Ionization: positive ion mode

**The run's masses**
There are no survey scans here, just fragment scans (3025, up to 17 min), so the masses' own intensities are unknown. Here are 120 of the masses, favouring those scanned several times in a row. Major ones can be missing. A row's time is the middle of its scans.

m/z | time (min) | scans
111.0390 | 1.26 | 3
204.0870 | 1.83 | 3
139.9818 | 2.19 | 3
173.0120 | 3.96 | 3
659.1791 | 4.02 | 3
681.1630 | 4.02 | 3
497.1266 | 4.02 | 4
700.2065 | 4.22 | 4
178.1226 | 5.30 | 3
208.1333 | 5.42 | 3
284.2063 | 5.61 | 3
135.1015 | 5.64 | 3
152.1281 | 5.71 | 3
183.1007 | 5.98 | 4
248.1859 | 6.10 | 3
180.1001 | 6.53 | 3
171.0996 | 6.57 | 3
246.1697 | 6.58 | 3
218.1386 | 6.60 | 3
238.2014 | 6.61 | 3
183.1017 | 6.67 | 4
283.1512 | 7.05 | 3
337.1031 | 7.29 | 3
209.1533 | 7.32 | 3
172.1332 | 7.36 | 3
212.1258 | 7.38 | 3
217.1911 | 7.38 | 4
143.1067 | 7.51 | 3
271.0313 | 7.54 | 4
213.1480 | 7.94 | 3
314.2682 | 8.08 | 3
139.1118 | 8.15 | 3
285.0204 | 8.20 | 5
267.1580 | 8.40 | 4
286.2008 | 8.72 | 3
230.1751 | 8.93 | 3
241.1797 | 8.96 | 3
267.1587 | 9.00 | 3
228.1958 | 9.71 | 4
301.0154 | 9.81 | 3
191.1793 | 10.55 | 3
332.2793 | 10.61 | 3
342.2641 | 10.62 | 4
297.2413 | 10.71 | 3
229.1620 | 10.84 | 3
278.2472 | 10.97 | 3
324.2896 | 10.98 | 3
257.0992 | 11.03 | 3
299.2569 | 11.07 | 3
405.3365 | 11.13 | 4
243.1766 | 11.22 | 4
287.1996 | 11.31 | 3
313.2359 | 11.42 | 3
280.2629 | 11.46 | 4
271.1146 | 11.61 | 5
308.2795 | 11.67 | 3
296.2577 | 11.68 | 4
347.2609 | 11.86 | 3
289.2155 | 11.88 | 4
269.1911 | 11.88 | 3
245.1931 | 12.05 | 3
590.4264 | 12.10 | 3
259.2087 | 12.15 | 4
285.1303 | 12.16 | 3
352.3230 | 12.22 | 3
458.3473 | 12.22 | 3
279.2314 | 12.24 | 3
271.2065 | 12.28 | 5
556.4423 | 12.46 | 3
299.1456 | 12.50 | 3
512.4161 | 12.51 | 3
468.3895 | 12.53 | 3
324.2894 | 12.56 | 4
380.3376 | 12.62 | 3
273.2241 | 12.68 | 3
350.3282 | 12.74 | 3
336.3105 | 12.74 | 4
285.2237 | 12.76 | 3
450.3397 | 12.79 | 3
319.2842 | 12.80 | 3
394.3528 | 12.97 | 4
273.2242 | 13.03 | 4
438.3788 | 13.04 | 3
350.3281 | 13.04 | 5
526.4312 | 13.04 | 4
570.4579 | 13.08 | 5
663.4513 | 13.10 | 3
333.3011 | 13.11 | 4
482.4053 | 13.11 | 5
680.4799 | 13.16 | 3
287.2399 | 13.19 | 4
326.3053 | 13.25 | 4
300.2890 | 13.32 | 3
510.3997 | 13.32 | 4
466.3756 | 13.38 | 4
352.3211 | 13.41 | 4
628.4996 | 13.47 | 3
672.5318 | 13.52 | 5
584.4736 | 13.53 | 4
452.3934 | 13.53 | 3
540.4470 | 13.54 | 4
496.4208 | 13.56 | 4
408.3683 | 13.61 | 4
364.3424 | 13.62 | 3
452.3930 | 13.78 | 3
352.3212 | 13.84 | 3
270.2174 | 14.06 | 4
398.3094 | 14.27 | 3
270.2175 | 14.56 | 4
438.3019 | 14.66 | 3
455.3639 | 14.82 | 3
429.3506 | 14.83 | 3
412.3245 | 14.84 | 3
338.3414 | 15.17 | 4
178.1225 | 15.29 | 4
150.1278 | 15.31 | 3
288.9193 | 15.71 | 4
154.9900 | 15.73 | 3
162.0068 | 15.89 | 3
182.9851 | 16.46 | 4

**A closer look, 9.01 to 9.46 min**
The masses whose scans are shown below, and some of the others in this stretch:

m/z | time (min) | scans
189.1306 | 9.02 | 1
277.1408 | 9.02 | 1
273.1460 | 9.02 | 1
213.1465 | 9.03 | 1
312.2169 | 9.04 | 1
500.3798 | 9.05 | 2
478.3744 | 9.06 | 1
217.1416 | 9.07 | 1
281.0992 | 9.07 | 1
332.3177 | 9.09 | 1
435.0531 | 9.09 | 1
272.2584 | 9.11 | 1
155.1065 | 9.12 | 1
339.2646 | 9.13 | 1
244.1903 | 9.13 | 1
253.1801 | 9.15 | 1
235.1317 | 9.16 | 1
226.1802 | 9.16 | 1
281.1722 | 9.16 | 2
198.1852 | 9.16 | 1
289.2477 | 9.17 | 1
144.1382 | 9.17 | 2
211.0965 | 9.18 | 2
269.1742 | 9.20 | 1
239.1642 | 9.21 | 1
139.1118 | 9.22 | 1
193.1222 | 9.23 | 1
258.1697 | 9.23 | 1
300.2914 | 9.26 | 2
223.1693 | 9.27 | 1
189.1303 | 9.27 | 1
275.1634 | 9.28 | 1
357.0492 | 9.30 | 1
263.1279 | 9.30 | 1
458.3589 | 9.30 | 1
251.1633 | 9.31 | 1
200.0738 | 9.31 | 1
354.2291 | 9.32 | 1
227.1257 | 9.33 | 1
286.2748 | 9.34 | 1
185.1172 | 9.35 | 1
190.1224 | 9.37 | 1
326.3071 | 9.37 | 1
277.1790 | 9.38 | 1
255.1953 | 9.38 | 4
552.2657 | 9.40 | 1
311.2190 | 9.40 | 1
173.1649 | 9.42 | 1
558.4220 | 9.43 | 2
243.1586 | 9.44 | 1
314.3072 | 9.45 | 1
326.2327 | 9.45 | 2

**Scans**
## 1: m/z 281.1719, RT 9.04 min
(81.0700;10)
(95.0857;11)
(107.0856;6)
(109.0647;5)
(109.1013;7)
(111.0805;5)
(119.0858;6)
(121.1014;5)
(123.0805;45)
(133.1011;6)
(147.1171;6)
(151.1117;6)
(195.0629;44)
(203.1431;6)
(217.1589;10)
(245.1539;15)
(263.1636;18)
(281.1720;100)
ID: Best ion formula, uncertain: C14H26NaO4+. The call may need more than this one scan.
Assigned peaks: 81.0700: C6H9+ | 95.0857: C7H11+ (loss of C7H15NaO4) | 107.0856: C8H11+ | 109.0647: C7H9O+ | 109.1013: C8H13+ (loss of C6H13NaO4) | 111.0805: C7H11O+ (loss of C7H15NaO3) | 119.0858: C9H11+ | 121.1014: C9H13+ | 123.0805: C8H11O+ | 133.1011: C10H13+ | 147.1171: C11H15+ | 151.1117: C10H15O+ | 195.0629: C8H12NaO4+ (loss of C6H14) | 203.1431: C14H19O+ | 281.1720: C14H26NaO4+ precursor

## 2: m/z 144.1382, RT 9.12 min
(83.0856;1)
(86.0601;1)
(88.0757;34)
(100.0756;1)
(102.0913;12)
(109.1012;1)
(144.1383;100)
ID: Tentatively Octanamide, CCCCCCCC(N)=O (C8H17NO, [M+H]+). Likely class: Fatty Acyls.
Chance of each structure for C8H17NO [M+H]+: Octanamide, CCCCCCCC(N)=O: 0.66 | not listed: 0.34
Assigned peaks: 88.0757: C4H10NO+ (loss of C4H8) | 100.0756: C5H10NO+ (loss of C3H8) | 102.0913: C5H12NO+ (loss of C3H6) | 144.1383: C8H18NO+ precursor

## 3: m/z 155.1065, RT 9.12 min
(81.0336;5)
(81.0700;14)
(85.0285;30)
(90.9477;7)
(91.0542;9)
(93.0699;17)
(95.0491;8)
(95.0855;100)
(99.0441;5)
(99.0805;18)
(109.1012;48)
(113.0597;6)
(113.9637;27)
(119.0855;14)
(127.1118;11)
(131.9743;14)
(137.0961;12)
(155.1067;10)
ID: Likely formula C9H14O2 ([M+H]+, ion C9H15O2+).
Chance of each structure for C9H14O2 [M+H]+: 5-pent-1-enyloxolan-2-one, CCCC=CC1CCC(=O)O1: 0.07 | 5-(3-methylbut-1-enyl)oxolan-2-one, CC(C)C=CC1CCC(=O)O1: 0.04 | not listed: 0.89
Assigned peaks: 81.0336: C5H5O+ (loss of C4H10O) | 81.0700: C6H9+ (loss of C3H6O2) | 85.0285: C4H5O2+ (loss of C5H10) | 91.0542: C7H7+ | 93.0699: C7H9+ (loss of C2H6O2) | 95.0491: C6H7O+ (loss of C3H8O) | 95.0855: C7H11+ (loss of C2H4O2) | 99.0441: C5H7O2+ (loss of C4H8) | 99.0805: C6H11O+ (loss of C3H4O) | 109.1012: C8H13+ (loss of CH2O2) | 113.0597: C6H9O2+ (loss of C3H6) | 119.0855: C9H11+ (loss of 2 H2O) | 127.1118: C8H15O+ (loss of CO) | 137.0961: C9H13O+ (loss of H2O) | 155.1067: C9H15O2+ precursor

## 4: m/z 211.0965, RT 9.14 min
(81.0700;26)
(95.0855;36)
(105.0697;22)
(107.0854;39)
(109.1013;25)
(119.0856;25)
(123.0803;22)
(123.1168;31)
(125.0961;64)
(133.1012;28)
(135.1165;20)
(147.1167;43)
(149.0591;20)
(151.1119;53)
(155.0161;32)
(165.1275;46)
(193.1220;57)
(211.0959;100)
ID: Likely formula C11H14O4 ([M+H]+, ion C11H15O4+).
Assigned peaks: 81.0700: C6H9+ (loss of C5H6O4) | 95.0855: C7H11+ (loss of C4H4O4) | 105.0697: C8H9+ (loss of C3H6O4) | 107.0854: C8H11+ (loss of C3H4O4) | 109.1013: C8H13+ (loss of C3H2O4) | 119.0856: C9H11+ (loss of C2H4O4) | 123.0803: C8H11O+ (loss of C3H4O3) | 123.1168: C9H15+ (loss of C2O4) | 125.0961: C8H13O+ (loss of C3H2O3) | 133.1012: C10H13+ (loss of CH2O4) | 149.0591: C9H9O2+ (loss of C2H6O2) | 211.0959: C11H15O4+ precursor

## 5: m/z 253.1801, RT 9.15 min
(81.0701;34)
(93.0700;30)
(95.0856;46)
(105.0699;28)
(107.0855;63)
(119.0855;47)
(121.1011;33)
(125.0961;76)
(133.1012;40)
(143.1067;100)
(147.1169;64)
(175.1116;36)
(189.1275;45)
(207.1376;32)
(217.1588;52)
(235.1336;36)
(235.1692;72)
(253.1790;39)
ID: Likely formula C15H24O3 ([M+H]+, ion C15H25O3+).
Assigned peaks: 81.0701: C6H9+ (loss of C9H16O3) | 93.0700: C7H9+ (loss of C8H16O3) | 95.0856: C7H11+ (loss of C8H14O3) | 105.0699: C8H9+ (loss of C7H16O3) | 107.0855: C8H11+ (loss of C7H14O3) | 119.0855: C9H11+ (loss of C6H14O3) | 121.1011: C9H13+ (loss of C6H12O3) | 125.0961: C8H13O+ (loss of C7H12O2) | 133.1012: C10H13+ (loss of C5H12O3) | 143.1067: C8H15O2+ (loss of C7H10O) | 147.1169: C11H15+ (loss of C4H10O3) | 175.1116: C12H15O+ | 189.1275: C13H17O+ | 207.1376: C13H19O2+ (loss of C2H6O) | 217.1588: C15H21O+ (loss of 2 H2O) | 235.1692: C15H23O2+ (loss of H2O) | 253.1790: C15H25O3+ precursor

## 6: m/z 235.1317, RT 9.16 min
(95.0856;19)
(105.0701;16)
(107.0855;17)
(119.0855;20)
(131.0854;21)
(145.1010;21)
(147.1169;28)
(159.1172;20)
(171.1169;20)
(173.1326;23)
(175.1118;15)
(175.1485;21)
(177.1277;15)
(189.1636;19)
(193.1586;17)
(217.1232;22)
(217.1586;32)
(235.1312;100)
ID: Best ion formula, uncertain: C14H19O3+.
Assigned peaks: 95.0856: C7H11+ (loss of C7H8O3) | 105.0701: C8H9+ (loss of C6H10O3) | 107.0855: C8H11+ (loss of C6H8O3) | 119.0855: C9H11+ (loss of C5H8O3) | 131.0854: C10H11+ (loss of C4H8O3) | 145.1010: C11H13+ (loss of C3H6O3) | 147.1169: C11H15+ (loss of C3H4O3) | 159.1172: C12H15+ (loss of C2H4O3) | 171.1169: C13H15+ (loss of CH2O2 + H2O) | 173.1326: C13H17+ (loss of CH2O3) | 175.1118: C12H15O+ (loss of C2H4O2) | 177.1277: C12H17O+ (loss of C2H2O2) | 217.1232: C14H17O2+ (loss of H2O) | 235.1312: C14H19O3+ precursor

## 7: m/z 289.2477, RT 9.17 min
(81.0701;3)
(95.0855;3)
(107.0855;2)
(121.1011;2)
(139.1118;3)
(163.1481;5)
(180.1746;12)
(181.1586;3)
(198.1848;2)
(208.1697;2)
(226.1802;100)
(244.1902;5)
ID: Best ion formula, uncertain: C15H33N2O3+.
Assigned peaks: 163.1481: C12H19+ | 180.1746: C12H22N+ | 226.1802: C13H24NO2+ | 244.1902: C13H26NO3+ (loss of C2H7N)

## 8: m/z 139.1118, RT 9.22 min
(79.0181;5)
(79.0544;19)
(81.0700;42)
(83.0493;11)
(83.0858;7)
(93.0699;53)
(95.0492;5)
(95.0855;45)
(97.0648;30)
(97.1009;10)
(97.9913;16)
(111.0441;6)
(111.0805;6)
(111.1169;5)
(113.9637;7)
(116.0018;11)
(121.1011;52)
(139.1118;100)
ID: The ion is C9H15O+.
Assigned peaks: 79.0544: C6H7+ (loss of C3H8O) | 81.0700: C6H9+ (loss of C3H6O) | 83.0493: C5H7O+ (loss of C4H8) | 83.0858: C6H11+ (loss of C3H4O) | 93.0699: C7H9+ (loss of C2H6O) | 95.0492: C6H7O+ (loss of C3H8) | 95.0855: C7H11+ (loss of C2H4O) | 97.0648: C6H9O+ (loss of C3H6) | 97.1009: C7H13+ (loss of C2H2O) | 111.0805: C7H11O+ (loss of C2H4) | 111.1169: C8H15+ (loss of CO) | 121.1011: C9H13+ (loss of H2O) | 139.1118: C9H15O+ precursor

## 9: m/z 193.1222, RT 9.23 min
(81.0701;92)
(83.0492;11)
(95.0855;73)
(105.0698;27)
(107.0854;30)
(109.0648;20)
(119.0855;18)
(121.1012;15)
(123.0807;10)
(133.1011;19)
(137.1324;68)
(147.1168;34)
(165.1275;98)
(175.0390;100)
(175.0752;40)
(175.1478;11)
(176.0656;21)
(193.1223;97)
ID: The ion is C12H17O2+.
Assigned peaks: 81.0701: C6H9+ (loss of C6H8O2) | 83.0492: C5H7O+ (loss of C7H10O) | 95.0855: C7H11+ (loss of C5H6O2) | 105.0698: C8H9+ (loss of C4H8O2) | 107.0854: C8H11+ (loss of C4H6O2) | 109.0648: C7H9O+ (loss of C5H8O) | 119.0855: C9H11+ (loss of C3H6O2) | 121.1012: C9H13+ (loss of C3H4O2) | 123.0807: C8H11O+ (loss of C4H6O) | 133.1011: C10H13+ (loss of C2H4O2) | 137.1324: C10H17+ (loss of C2O2) | 147.1168: C11H15+ (loss of CH2O2) | 165.1275: C11H17O+ (loss of CO) | 193.1223: C12H17O2+ precursor

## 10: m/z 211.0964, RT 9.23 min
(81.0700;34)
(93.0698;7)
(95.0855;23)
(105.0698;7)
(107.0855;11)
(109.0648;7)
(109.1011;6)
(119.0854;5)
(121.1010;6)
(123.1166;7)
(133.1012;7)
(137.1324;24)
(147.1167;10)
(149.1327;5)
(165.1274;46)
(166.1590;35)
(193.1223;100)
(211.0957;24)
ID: Likely formula C11H14O4 ([M+H]+, ion C11H15O4+). Much of the strong signal is not assigned to this ion.

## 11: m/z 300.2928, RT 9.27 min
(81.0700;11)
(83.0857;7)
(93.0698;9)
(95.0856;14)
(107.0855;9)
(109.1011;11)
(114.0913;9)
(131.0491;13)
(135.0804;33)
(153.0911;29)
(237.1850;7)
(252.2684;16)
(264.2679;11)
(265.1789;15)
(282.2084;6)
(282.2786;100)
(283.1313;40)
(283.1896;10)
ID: Small ions: 95.0856 C7H11+, 93.0698 C7H9+, 83.0857 C6H11+, 81.0700 C6H9+. No confident formula. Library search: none.

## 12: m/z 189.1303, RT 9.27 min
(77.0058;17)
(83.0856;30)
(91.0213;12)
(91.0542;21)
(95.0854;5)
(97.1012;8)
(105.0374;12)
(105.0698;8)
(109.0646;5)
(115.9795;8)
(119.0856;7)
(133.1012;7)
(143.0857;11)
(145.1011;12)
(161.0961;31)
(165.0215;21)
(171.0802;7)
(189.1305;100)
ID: The ion is C10H21OS+.

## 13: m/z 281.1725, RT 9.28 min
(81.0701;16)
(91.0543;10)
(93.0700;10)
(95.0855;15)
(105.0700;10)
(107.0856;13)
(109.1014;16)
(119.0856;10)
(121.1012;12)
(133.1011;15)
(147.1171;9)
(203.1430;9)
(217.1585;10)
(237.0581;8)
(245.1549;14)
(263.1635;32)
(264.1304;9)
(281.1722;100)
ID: Small ions: 109.1014 C8H13+, 95.0855 C7H11+, 81.0701 C6H9+. Ranked ion formulas (unconfirmed): C10H26N4O3P+ 0.32. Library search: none.

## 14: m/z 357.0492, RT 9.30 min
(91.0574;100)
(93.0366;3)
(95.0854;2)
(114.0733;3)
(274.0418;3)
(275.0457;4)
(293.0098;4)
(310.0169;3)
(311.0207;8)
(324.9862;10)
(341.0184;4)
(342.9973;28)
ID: Ranked ion formulas (unconfirmed): C12H13N4O7S+ 0.28. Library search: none.

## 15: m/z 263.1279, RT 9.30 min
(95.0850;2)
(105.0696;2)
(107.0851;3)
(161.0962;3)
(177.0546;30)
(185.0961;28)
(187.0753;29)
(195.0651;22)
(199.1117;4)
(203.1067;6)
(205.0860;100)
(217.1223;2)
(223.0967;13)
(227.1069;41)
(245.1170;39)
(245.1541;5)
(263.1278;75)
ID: The ion is C15H19O4+.
Assigned peaks: 177.0546: C10H9O3+ (loss of C5H10O) | 185.0961: C13H13O+ (loss of C2H6O3) | 187.0753: C12H11O2+ (loss of C3H8O2) | 195.0651: C10H11O4+ (loss of C5H8) | 203.1067: C13H15O2+ (loss of C2H4O2) | 205.0860: C12H13O3+ (loss of C3H6O) | 223.0967: C12H15O4+ (loss of C3H4) | 227.1069: C15H15O2+ (loss of 2 H2O) | 245.1170: C15H17O3+ (loss of H2O) | 263.1278: C15H19O4+ precursor

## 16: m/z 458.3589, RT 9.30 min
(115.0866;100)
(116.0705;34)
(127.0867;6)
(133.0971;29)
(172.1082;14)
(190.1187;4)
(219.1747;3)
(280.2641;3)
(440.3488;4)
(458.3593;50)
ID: Likely formula C24H47N3O5 ([M+H]+, ion C24H48N3O5+). Likely class: Carboxylic acids and derivatives.
Chance of each structure for C24H47N3O5 [M+H]+: CCCCCCCCCCCCCCC(O)CC(=O)NCC(=O)NC(CCCN)C(=O)O (in silico): 0.22 | not listed: 0.78
Assigned peaks: 115.0866: C5H11N2O+ | 116.0705: C5H10NO2+ | 127.0867: C6H11N2O+ | 133.0971: C5H13N2O2+ | 172.1082: C7H14N3O2+ | 458.3593: C24H48N3O5+ precursor

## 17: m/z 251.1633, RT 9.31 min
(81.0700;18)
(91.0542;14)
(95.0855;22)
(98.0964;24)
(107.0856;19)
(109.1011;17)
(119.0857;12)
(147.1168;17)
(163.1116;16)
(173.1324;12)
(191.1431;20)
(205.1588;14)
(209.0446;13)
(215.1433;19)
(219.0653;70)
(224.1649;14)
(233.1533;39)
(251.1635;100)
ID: Likely formula C15H22O3 ([M+H]+, ion C15H23O3+).
Assigned peaks: 81.0700: C6H9+ (loss of C9H14O3) | 91.0542: C7H7+ (loss of C8H16O3) | 95.0855: C7H11+ (loss of C8H12O3) | 107.0856: C8H11+ (loss of C7H12O3) | 109.1011: C8H13+ (loss of C7H10O3) | 119.0857: C9H11+ (loss of C6H12O3) | 147.1168: C11H15+ (loss of C4H8O3) | 163.1116: C11H15O+ (loss of C4H8O2) | 173.1324: C13H17+ (loss of C2H6O3) | 191.1431: C13H19O+ (loss of C2H4O2) | 205.1588: C14H21O+ (loss of CH2O2) | 215.1433: C15H19O+ (loss of 2 H2O) | 233.1533: C15H21O2+ (loss of H2O) | 251.1635: C15H23O3+ precursor

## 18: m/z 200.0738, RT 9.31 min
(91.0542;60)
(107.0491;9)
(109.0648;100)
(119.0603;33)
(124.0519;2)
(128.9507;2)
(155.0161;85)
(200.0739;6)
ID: The ion is C9H14NO2S+. Likely class: Benzene and substituted derivatives.
Assigned peaks: 91.0542: C7H7+ (loss of C2H7NO2S) | 107.0491: C7H7O+ (loss of C2H7NOS) | 109.0648: C7H9O+ (loss of C2H5NOS) | 155.0161: C7H7O2S+ (loss of C2H7N) | 200.0739: C9H14NO2S+ precursor

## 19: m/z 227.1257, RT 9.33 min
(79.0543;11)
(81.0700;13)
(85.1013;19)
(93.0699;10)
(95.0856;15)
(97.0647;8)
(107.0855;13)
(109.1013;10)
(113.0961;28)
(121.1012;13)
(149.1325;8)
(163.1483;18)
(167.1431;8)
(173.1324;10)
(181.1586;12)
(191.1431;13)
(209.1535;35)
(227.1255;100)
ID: Best ion formula, uncertain: C10H20NaO4+. The call may need more than this one scan.
Assigned peaks: 79.0543: C6H7+ | 81.0700: C6H9+ | 85.1013: C6H13+ (loss of C4H7NaO4) | 93.0699: C7H9+ | 95.0856: C7H11+ | 97.0647: C6H9O+ | 107.0855: C8H11+ | 109.1013: C8H13+ | 113.0961: C7H13O+ (loss of C3H7NaO3) | 121.1012: C9H13+ | 227.1255: C10H20NaO4+ precursor

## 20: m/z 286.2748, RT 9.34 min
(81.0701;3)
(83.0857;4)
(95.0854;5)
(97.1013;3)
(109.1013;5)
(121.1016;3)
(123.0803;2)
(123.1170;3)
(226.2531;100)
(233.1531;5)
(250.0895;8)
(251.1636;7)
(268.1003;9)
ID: Likely formula C17H35NO2 ([M+H]+, ion C17H36NO2+).
Chance of each structure for C17H35NO2 [M+H]+: 3-aminoheptadecanoic acid, CCCCCCCCCCCCCCC(N)CC(=O)O: 0.13 | not listed: 0.87
Assigned peaks: 95.0854: C7H11+ | 109.1013: C8H13+ | 226.2531: C15H32N+ (loss of C2H4O2)

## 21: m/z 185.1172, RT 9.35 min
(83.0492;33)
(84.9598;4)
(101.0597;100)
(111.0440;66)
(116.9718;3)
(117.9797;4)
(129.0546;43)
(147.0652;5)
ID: The ion is C10H17O3+.
Assigned peaks: 83.0492: C5H7O+ (loss of C5H10O2) | 101.0597: C5H9O2+ (loss of C5H8O) | 111.0440: C6H7O2+ (loss of C4H10O) | 129.0546: C6H9O3+ (loss of C4H8)

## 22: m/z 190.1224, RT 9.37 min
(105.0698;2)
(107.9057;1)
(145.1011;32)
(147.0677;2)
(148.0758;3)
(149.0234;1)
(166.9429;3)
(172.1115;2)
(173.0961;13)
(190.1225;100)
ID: The ion is C12H16NO+.
Assigned peaks: 105.0698: C8H9+ (loss of C4H7NO) | 145.1011: C11H13+ (loss of CH3NO) | 148.0758: C9H10NO+ (loss of C3H6) | 172.1115: C12H14N+ (loss of H2O) | 173.0961: C12H13O+ (loss of NH3) | 190.1225: C12H16NO+ precursor

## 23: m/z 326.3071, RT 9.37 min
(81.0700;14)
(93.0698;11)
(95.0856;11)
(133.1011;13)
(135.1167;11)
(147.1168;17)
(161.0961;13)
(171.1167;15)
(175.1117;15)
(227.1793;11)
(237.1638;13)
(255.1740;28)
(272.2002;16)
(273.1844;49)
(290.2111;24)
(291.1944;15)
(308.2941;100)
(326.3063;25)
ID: Small ions: 95.0856 C7H11+, 93.0698 C7H9+, 81.0700 C6H9+. No confident formula. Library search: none.

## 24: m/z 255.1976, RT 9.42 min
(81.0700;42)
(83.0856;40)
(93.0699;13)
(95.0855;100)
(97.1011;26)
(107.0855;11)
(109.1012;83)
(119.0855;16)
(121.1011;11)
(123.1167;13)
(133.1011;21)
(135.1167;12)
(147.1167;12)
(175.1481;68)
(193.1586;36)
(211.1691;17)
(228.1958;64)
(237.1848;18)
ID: Small ions: 81.0700 C6H9+. No confident formula. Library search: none.

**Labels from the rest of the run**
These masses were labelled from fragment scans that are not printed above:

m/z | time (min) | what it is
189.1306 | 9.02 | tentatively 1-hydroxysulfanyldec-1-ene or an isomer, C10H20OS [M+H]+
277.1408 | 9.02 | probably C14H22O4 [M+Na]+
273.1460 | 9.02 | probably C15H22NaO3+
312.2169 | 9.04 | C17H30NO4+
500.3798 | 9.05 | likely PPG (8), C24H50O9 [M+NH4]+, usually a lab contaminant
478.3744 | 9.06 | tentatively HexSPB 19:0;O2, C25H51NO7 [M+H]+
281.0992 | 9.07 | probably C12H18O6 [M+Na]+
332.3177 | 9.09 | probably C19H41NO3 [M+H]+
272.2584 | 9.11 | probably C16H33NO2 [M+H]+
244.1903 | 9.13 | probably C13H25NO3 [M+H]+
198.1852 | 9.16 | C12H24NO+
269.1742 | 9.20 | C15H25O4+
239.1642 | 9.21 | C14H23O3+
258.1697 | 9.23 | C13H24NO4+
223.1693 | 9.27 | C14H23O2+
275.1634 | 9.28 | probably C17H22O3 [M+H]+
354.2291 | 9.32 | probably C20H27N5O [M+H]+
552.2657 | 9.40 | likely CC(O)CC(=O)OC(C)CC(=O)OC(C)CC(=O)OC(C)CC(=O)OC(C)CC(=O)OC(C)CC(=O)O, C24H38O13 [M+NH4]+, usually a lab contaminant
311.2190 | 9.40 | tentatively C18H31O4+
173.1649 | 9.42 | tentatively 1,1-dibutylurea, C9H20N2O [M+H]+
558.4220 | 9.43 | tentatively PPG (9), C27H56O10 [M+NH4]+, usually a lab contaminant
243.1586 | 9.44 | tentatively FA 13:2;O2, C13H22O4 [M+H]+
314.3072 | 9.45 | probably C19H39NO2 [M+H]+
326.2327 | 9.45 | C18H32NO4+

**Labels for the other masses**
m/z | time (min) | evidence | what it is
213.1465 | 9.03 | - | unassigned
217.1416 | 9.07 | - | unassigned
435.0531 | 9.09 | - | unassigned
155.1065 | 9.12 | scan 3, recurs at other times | probably C9H14O2 [M+H]+ (perhaps background, or a peak's tail)
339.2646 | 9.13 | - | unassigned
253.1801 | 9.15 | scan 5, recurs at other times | probably C15H24O3 [M+H]+ (perhaps background, or a peak's tail)
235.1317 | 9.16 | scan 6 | tentatively C14H19O3+
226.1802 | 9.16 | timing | probably [M+H-H2O]+ of the molecule that gives 244.1903 (C13H25NO3)
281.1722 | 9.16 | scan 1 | tentatively C14H26NaO4+
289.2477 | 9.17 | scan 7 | tentatively C15H33N2O3+
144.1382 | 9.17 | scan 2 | tentatively Octanamide, C8H17NO [M+H]+
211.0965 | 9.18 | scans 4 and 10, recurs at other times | probably C11H14O4 [M+H]+ (perhaps background, or a peak's tail)
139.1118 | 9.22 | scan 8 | C9H15O+
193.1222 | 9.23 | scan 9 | C12H17O2+
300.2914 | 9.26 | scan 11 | unassigned
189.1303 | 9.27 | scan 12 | probably C10H21OS+
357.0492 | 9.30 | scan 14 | unassigned
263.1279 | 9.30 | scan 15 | C15H19O4+
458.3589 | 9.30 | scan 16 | probably C24H47N3O5 [M+H]+
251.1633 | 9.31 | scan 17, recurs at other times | probably C15H22O3 [M+H]+ (perhaps background, or a peak's tail)
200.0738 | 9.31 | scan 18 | C9H14NO2S+
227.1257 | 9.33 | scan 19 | tentatively C10H20NaO4+
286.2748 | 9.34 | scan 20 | probably C17H35NO2 [M+H]+
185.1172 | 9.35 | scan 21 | C10H17O3+
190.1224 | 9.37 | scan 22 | C12H16NO+
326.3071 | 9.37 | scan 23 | unassigned
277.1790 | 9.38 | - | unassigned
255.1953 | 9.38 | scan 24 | unassigned

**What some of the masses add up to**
- At 9.13 min, 2 masses probably come from one molecule, C13H25NO3: 244.1903 [M+H]+ and 226.1802 [M+H-H2O]+.